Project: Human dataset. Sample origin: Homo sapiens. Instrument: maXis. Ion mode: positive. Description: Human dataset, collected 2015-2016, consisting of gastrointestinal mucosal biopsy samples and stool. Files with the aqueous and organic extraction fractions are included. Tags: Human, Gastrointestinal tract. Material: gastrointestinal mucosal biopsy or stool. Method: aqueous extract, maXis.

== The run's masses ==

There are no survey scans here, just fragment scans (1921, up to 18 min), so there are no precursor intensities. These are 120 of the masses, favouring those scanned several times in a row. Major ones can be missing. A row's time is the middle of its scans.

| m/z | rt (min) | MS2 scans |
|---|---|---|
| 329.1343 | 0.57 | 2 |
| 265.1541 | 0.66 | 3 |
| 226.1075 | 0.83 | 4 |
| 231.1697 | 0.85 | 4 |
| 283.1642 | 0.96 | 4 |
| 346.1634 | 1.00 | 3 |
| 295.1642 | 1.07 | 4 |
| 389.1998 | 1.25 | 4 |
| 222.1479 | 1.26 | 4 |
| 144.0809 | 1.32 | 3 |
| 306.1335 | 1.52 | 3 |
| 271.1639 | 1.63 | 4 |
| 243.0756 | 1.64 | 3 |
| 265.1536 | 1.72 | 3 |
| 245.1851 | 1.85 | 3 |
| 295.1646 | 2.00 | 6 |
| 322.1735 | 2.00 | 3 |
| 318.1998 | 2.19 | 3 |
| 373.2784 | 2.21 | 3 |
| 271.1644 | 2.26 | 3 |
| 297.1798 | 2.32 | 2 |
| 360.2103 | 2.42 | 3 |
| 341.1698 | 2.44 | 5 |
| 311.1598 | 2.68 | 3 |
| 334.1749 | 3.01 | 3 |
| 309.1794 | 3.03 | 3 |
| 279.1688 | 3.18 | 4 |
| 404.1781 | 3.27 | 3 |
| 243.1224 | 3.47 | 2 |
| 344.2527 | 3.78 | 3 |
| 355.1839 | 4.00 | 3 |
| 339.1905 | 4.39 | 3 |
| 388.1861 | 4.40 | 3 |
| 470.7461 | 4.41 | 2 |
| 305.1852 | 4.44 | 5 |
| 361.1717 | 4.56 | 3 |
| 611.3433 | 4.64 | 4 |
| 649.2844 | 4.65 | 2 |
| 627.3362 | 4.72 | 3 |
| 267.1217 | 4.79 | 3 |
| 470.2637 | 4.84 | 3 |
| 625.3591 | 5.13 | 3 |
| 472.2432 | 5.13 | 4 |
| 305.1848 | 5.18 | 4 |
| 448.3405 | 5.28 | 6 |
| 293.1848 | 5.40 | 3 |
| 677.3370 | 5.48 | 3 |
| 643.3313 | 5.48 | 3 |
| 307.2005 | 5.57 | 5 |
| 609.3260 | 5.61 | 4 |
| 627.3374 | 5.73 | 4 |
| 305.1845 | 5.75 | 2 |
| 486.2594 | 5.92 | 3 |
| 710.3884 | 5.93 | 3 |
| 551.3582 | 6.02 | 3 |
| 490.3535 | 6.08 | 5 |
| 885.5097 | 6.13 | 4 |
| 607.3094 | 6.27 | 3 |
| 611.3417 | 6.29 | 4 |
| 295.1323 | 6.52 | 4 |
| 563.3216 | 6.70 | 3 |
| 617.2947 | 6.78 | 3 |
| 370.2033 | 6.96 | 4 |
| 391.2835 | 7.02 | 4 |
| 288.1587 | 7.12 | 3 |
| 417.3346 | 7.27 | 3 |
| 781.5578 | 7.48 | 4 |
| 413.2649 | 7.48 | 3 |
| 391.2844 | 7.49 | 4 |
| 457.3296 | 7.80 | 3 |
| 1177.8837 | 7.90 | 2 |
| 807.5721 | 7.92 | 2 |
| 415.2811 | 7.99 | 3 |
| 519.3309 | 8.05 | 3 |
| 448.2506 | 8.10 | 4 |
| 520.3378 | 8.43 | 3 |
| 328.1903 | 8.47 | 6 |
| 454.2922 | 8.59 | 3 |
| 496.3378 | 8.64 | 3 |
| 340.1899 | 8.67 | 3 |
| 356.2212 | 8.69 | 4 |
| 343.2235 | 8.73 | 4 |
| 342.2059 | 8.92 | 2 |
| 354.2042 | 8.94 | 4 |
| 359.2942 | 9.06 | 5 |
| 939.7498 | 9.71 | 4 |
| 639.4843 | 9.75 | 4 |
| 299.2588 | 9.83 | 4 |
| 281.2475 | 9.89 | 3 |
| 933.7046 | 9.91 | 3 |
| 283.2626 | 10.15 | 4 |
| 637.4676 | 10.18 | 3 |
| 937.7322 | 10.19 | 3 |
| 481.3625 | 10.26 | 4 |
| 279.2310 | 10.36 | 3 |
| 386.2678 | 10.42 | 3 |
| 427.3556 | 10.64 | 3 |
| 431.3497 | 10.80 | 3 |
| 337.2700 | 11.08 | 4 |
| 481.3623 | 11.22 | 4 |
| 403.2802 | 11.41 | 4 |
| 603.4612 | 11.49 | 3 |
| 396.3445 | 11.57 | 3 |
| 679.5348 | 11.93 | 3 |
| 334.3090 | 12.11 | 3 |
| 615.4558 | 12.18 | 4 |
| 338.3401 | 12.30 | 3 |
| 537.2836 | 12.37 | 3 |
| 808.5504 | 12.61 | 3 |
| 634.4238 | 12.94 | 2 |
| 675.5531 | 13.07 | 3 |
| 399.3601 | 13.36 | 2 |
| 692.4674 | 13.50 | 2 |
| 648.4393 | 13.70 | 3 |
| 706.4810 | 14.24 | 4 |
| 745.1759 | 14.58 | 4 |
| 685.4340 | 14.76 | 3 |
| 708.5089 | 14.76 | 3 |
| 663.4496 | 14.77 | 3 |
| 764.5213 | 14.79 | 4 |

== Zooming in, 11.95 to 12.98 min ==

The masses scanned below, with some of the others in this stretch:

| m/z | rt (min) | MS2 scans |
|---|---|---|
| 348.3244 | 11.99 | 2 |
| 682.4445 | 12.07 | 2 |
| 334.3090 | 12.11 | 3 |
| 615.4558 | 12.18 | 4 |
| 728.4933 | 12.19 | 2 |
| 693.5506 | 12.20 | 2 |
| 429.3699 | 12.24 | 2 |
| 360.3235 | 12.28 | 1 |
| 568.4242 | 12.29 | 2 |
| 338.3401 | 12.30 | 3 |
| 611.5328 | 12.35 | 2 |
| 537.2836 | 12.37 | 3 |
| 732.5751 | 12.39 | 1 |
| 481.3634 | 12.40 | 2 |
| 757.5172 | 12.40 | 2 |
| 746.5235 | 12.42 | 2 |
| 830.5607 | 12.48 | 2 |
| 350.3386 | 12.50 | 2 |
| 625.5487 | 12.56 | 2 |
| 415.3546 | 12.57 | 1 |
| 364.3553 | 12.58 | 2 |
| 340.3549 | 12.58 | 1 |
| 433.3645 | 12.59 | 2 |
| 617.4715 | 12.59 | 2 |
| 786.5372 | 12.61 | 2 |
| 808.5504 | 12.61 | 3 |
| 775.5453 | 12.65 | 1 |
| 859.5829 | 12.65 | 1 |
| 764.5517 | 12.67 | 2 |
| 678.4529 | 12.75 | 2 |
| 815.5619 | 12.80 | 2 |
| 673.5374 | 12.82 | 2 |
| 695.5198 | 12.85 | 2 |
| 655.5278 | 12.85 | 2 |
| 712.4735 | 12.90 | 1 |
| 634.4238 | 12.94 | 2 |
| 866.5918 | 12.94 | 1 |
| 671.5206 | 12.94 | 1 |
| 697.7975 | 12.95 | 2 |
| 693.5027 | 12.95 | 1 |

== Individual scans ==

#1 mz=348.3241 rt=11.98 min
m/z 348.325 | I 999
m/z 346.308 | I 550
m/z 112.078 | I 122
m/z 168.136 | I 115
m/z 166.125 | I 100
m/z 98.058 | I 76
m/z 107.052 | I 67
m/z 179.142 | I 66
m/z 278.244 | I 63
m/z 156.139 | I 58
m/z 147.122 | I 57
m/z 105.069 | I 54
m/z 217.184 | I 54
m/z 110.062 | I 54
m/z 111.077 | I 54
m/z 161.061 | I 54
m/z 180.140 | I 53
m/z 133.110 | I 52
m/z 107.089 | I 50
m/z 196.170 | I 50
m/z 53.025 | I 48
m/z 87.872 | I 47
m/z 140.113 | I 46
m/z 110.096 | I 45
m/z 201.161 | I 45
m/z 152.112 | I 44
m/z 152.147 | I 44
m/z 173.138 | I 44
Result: Fragments with one fitting formula: 156.139 C9H18NO+, 110.096 C7H12N+. No confident formula. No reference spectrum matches.

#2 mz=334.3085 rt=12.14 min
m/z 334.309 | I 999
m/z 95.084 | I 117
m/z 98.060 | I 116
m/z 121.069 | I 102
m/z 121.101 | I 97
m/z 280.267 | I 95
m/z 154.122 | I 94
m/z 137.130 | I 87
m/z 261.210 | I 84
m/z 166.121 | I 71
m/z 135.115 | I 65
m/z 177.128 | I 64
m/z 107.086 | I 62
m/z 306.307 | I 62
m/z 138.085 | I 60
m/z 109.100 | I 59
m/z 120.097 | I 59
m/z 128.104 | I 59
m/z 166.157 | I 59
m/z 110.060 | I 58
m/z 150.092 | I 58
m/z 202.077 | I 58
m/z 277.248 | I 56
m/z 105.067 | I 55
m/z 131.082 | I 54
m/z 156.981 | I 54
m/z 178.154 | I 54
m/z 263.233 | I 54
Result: Tentative composition C22H40NO+. This scan alone may not settle the call.

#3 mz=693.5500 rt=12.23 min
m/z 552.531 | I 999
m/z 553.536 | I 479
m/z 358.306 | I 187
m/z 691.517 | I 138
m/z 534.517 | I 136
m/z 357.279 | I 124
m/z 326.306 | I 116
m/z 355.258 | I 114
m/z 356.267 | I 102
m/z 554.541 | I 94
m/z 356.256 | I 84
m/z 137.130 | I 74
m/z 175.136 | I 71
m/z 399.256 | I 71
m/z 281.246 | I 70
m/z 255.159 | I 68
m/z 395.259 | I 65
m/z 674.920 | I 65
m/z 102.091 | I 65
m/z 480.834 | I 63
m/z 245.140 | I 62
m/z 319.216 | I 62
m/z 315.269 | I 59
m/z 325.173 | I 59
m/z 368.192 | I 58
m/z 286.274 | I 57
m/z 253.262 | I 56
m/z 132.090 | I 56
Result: Tentative composition C37H78N2O7P+. This scan alone may not settle the call.
Peak formulas, by exact mass:
- 102.091 = C5H12NO+
- 255.159 = C14H23O4+
- 281.246 = C18H33O2+
- 286.274 = C17H36NO2+
- 315.269 = C22H35O+
- 326.306 = C20H40NO2+
- 355.258 = C19H35N2O4+
- 356.256 = C16H39NO5P+
- 357.279 = C24H37O2+

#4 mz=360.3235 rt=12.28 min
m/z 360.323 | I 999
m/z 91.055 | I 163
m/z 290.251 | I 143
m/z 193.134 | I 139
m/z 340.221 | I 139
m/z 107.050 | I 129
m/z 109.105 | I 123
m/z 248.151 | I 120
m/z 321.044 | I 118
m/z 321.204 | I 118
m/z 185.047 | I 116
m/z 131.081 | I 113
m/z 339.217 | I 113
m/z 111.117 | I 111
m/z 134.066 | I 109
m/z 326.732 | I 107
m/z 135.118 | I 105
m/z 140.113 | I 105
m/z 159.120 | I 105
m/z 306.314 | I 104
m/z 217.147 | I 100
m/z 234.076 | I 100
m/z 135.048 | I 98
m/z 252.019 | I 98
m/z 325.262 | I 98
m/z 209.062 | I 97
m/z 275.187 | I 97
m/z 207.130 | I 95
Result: The ion is C22H43NNaO+. Another ion of the same compound would help confirm this. Some main peaks are unassigned, so the spectrum may be mixed.

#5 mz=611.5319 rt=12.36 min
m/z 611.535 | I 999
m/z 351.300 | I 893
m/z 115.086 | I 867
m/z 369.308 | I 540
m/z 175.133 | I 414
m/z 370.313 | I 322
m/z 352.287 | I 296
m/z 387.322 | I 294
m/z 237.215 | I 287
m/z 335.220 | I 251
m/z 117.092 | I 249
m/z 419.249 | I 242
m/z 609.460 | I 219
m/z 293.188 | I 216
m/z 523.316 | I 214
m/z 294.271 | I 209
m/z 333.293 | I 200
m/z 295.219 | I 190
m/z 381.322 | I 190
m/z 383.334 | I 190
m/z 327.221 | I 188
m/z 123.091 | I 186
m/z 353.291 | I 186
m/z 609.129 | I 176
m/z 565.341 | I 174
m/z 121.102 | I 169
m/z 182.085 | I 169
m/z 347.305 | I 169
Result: The ion is C36H71N2O5+. This scan alone may not settle the call.

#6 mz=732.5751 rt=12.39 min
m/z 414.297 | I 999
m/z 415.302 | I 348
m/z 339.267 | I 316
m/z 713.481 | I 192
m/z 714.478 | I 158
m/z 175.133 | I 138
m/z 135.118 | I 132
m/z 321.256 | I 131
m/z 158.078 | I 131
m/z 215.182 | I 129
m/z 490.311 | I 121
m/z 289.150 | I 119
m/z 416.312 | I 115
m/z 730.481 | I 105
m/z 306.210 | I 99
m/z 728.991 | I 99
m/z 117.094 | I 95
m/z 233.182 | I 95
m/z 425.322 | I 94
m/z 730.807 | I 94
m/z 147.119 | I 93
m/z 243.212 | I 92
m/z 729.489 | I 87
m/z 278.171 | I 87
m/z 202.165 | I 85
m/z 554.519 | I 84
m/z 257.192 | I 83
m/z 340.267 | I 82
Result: Tentative composition C44H78NO7+. This scan alone may not settle the call.
Peak formulas, by exact mass:
- 135.118 = C10H15+
- 175.133 = C9H19O3+
- 243.212 = C18H27+
- 321.256 = C24H33+
- 339.267 = C24H35O+

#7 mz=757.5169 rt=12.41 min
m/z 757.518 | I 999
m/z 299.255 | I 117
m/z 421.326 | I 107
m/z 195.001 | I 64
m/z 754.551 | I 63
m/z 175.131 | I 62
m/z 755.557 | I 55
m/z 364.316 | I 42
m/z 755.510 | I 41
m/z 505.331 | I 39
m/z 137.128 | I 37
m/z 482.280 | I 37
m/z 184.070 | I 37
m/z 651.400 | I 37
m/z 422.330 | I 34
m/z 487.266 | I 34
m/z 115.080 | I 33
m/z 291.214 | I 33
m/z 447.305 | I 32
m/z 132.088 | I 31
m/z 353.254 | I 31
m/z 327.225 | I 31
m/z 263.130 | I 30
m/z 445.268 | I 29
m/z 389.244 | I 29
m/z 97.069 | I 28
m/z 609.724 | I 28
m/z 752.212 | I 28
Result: No confident formula. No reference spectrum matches.

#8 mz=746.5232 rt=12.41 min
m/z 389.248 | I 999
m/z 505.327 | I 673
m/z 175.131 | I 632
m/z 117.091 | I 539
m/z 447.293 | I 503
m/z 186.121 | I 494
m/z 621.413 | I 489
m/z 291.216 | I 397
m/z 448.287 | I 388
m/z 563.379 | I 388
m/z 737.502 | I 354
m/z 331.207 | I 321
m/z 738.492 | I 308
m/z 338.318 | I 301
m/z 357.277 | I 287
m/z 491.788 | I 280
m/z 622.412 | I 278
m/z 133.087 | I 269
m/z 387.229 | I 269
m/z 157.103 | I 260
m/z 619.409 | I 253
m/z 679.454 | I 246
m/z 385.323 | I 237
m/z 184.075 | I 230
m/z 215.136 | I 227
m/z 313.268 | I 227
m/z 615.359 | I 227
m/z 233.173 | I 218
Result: Fragments with one fitting formula: 133.087 C6H13O3+. Often a marker: 133.087 (polyethylene glycol unit); isomers are possible. No confident formula. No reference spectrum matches.

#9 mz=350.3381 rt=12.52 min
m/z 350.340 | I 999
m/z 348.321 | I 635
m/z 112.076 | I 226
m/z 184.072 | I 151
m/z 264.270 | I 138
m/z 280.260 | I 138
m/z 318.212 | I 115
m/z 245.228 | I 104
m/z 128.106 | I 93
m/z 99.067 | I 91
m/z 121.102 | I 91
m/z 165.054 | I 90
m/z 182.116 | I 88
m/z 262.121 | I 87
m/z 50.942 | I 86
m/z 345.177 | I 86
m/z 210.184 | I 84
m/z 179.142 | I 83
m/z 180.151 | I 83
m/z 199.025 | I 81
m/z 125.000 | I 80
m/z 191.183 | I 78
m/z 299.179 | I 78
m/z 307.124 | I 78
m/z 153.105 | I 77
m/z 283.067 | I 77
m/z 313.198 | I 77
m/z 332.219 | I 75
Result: Fragments with one fitting formula: 112.076 C6H10NO+. No confident formula. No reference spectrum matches.

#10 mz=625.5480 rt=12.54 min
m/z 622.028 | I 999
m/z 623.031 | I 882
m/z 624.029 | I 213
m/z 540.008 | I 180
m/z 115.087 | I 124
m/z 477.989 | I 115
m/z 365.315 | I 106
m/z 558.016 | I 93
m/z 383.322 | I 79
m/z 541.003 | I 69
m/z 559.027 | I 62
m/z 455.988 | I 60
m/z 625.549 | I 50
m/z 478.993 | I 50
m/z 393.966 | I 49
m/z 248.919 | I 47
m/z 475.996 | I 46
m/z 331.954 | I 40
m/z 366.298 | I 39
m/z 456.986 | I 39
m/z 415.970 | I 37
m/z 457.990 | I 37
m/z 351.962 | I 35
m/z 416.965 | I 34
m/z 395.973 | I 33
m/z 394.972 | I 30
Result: The ion is C37H73N2O5+. Some main peaks are unassigned, so the spectrum may be mixed.

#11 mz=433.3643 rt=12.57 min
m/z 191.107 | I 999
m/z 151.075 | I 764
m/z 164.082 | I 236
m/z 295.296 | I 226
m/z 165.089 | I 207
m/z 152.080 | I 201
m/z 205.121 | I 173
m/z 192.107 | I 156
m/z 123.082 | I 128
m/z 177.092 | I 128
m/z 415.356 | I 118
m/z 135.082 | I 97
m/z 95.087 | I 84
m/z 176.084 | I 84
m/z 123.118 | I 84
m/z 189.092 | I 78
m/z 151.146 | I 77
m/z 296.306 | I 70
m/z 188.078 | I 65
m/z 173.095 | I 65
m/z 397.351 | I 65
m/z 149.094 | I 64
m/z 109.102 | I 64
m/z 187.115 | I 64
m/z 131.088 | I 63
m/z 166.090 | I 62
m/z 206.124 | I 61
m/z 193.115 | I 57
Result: Precursor loses H2O to 415.356. Candidate ion formulas, none certain: C28H49O3+ 0.61; C23H49N2O5+ 0.12. The first would be C28H48O3 as [M+H]+. Under C28H49O3+: assigned ions: 415.356 C28H47O2+, 191.107 C12H15O2+, 177.092 C11H13O2+, 151.075 C9H11O2+, 109.102 C8H13+. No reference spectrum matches.

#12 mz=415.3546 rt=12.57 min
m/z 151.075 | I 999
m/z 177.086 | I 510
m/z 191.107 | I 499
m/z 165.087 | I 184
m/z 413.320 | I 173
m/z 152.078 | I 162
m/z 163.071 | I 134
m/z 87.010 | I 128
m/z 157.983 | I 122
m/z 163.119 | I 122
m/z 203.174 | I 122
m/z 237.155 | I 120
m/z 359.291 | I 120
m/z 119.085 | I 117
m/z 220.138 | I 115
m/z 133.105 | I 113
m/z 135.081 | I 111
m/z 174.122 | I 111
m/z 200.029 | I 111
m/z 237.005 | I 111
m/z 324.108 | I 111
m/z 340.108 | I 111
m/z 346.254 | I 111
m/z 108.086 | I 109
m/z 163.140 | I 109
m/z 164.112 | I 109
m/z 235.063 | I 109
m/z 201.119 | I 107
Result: Tentative composition C28H47O2+. Some main peaks are unassigned, so the spectrum may be mixed.

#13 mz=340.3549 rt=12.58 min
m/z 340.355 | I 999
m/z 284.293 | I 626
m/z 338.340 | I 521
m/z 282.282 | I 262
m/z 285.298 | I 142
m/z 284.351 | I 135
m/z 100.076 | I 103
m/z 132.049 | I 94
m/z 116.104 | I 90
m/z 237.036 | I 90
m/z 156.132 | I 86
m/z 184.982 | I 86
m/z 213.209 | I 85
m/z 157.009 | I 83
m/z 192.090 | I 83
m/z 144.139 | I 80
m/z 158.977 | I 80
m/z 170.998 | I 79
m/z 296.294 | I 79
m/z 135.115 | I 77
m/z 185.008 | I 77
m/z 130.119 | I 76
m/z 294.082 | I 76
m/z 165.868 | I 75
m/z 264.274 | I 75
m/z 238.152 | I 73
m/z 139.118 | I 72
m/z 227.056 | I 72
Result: Tentative composition C22H46NO+. This scan alone may not settle the call.

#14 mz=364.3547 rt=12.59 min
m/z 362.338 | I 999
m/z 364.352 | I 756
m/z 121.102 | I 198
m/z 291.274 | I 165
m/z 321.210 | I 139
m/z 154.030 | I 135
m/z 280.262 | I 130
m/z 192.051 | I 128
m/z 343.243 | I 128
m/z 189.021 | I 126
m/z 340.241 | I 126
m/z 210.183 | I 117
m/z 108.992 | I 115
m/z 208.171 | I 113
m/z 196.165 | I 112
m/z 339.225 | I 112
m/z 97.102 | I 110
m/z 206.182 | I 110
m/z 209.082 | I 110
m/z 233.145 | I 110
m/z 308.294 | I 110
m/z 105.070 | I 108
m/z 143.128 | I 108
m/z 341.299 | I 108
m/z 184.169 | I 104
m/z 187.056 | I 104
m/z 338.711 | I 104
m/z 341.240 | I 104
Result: Precursor loses C4H8 to 308.294. Fragments with one fitting formula: 105.070 C8H9+, 97.102 C7H13+. No confident formula. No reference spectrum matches.

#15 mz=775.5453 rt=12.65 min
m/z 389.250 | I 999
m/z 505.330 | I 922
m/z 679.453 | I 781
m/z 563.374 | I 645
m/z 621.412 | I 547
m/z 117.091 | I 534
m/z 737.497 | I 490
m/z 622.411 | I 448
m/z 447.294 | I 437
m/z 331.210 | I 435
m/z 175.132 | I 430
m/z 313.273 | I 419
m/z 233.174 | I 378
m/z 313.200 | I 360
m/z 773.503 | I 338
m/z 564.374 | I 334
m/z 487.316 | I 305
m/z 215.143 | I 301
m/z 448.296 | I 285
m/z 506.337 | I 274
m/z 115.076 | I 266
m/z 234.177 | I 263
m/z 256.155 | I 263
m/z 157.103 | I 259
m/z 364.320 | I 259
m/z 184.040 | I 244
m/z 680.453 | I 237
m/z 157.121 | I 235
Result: Tentative composition C42H80O10P+. This scan alone may not settle the call.

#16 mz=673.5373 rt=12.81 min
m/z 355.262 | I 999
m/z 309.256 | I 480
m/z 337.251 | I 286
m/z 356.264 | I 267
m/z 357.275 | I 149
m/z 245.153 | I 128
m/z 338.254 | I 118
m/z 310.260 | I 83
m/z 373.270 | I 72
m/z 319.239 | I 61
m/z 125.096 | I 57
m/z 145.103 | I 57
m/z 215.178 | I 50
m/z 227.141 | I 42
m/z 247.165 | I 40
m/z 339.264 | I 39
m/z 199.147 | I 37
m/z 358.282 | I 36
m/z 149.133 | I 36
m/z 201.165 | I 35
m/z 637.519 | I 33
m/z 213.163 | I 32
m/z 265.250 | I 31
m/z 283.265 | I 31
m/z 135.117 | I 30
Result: Tentative composition C42H73O6+. Another ion of the same compound would help confirm this.
Peak formulas, by exact mass:
- 125.096 = C8H13O+
- 215.178 = C16H23+
- 245.153 = C16H21O2+
- 309.256 = C23H33+
- 337.251 = C24H33O+
- 355.262 = C24H35O2+

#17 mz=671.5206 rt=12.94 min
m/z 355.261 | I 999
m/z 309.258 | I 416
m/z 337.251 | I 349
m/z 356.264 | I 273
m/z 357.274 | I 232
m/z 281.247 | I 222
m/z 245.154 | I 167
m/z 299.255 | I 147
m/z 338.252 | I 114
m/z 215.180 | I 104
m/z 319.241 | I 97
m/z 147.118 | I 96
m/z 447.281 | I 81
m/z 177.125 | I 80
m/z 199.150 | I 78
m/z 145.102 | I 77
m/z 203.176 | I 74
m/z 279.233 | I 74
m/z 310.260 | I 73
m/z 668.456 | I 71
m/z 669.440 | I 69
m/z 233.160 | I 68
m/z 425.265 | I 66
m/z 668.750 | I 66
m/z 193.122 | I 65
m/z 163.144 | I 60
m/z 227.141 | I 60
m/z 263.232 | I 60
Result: Ion C42H71O6+, likely [M+H]+ of C42H70O6; structure open.
Peak formulas, by exact mass:
- 145.102 = C11H13+
- 193.122 = C12H17O2+
- 215.180 = C16H23+
- 245.154 = C16H21O2+
- 279.233 = C18H31O2+
- 281.247 = C18H33O2+
- 309.258 = C23H33+
- 319.241 = C24H31+
- 337.251 = C24H33O+
- 355.261 = C24H35O2+

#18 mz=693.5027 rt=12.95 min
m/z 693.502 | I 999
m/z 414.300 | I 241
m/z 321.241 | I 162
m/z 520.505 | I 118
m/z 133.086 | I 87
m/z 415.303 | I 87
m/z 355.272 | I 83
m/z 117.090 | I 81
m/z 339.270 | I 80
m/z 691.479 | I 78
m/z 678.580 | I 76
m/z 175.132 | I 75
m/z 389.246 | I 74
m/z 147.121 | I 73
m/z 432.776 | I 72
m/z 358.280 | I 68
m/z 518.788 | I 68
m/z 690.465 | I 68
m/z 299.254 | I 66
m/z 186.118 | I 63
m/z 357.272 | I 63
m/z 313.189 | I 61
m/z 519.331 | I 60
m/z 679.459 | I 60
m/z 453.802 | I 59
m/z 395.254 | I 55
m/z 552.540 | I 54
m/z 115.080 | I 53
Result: Elutes with scan 17, and together they fit one molecule, C42H70O6, as [M+H]+ there and [M+Na]+ here. So this ion is probably C42H70NaO6+.

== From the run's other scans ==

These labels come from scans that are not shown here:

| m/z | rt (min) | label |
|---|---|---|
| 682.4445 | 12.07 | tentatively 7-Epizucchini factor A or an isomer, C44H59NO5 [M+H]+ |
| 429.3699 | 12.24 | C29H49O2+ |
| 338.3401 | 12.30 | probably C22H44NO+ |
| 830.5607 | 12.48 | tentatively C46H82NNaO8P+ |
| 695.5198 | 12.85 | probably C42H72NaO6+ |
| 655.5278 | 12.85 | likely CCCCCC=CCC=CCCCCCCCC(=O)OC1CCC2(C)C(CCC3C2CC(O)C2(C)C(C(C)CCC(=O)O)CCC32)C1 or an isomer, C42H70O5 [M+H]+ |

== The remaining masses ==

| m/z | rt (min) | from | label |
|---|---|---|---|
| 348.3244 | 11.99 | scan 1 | unknown |
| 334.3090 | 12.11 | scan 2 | tentatively C22H40NO+ |
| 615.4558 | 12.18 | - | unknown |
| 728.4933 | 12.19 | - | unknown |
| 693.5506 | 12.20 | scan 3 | tentatively C37H78N2O7P+ |
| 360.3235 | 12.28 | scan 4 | probably C22H43NNaO+ (the spectrum may be mixed) |
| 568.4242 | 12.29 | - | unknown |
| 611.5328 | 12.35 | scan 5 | probably C36H71N2O5+ |
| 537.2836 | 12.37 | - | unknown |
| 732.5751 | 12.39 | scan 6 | tentatively C44H78NO7+ |
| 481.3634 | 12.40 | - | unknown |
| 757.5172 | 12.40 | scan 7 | unknown |
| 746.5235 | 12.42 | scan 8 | unknown |
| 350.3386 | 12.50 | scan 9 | unknown |
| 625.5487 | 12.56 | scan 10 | probably C37H73N2O5+ (the spectrum may be mixed) |
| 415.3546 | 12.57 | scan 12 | tentatively C28H47O2+ (the spectrum may be mixed) |
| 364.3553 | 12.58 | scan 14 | unknown |
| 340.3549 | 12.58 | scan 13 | tentatively C22H46NO+ |
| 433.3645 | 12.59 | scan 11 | unknown |
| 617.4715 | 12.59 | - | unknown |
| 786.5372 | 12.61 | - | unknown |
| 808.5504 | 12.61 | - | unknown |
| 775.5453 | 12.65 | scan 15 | tentatively C42H80O10P+ |
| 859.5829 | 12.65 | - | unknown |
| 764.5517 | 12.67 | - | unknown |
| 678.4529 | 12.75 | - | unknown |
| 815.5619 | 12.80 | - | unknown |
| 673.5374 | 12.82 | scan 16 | tentatively C42H73O6+ |
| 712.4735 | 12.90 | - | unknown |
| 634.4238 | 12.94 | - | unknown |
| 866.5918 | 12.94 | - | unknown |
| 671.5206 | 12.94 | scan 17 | probably C42H70O6 [M+H]+ |
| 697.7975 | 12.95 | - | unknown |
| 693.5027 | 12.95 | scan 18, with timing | probably [M+Na]+ of the molecule that gives 671.5206 (C42H70O6) |

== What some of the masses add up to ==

- At 12.94 min, 2 masses probably come from one molecule, C42H70O6: 671.5206 [M+H]+ and 693.5027 [M+Na]+.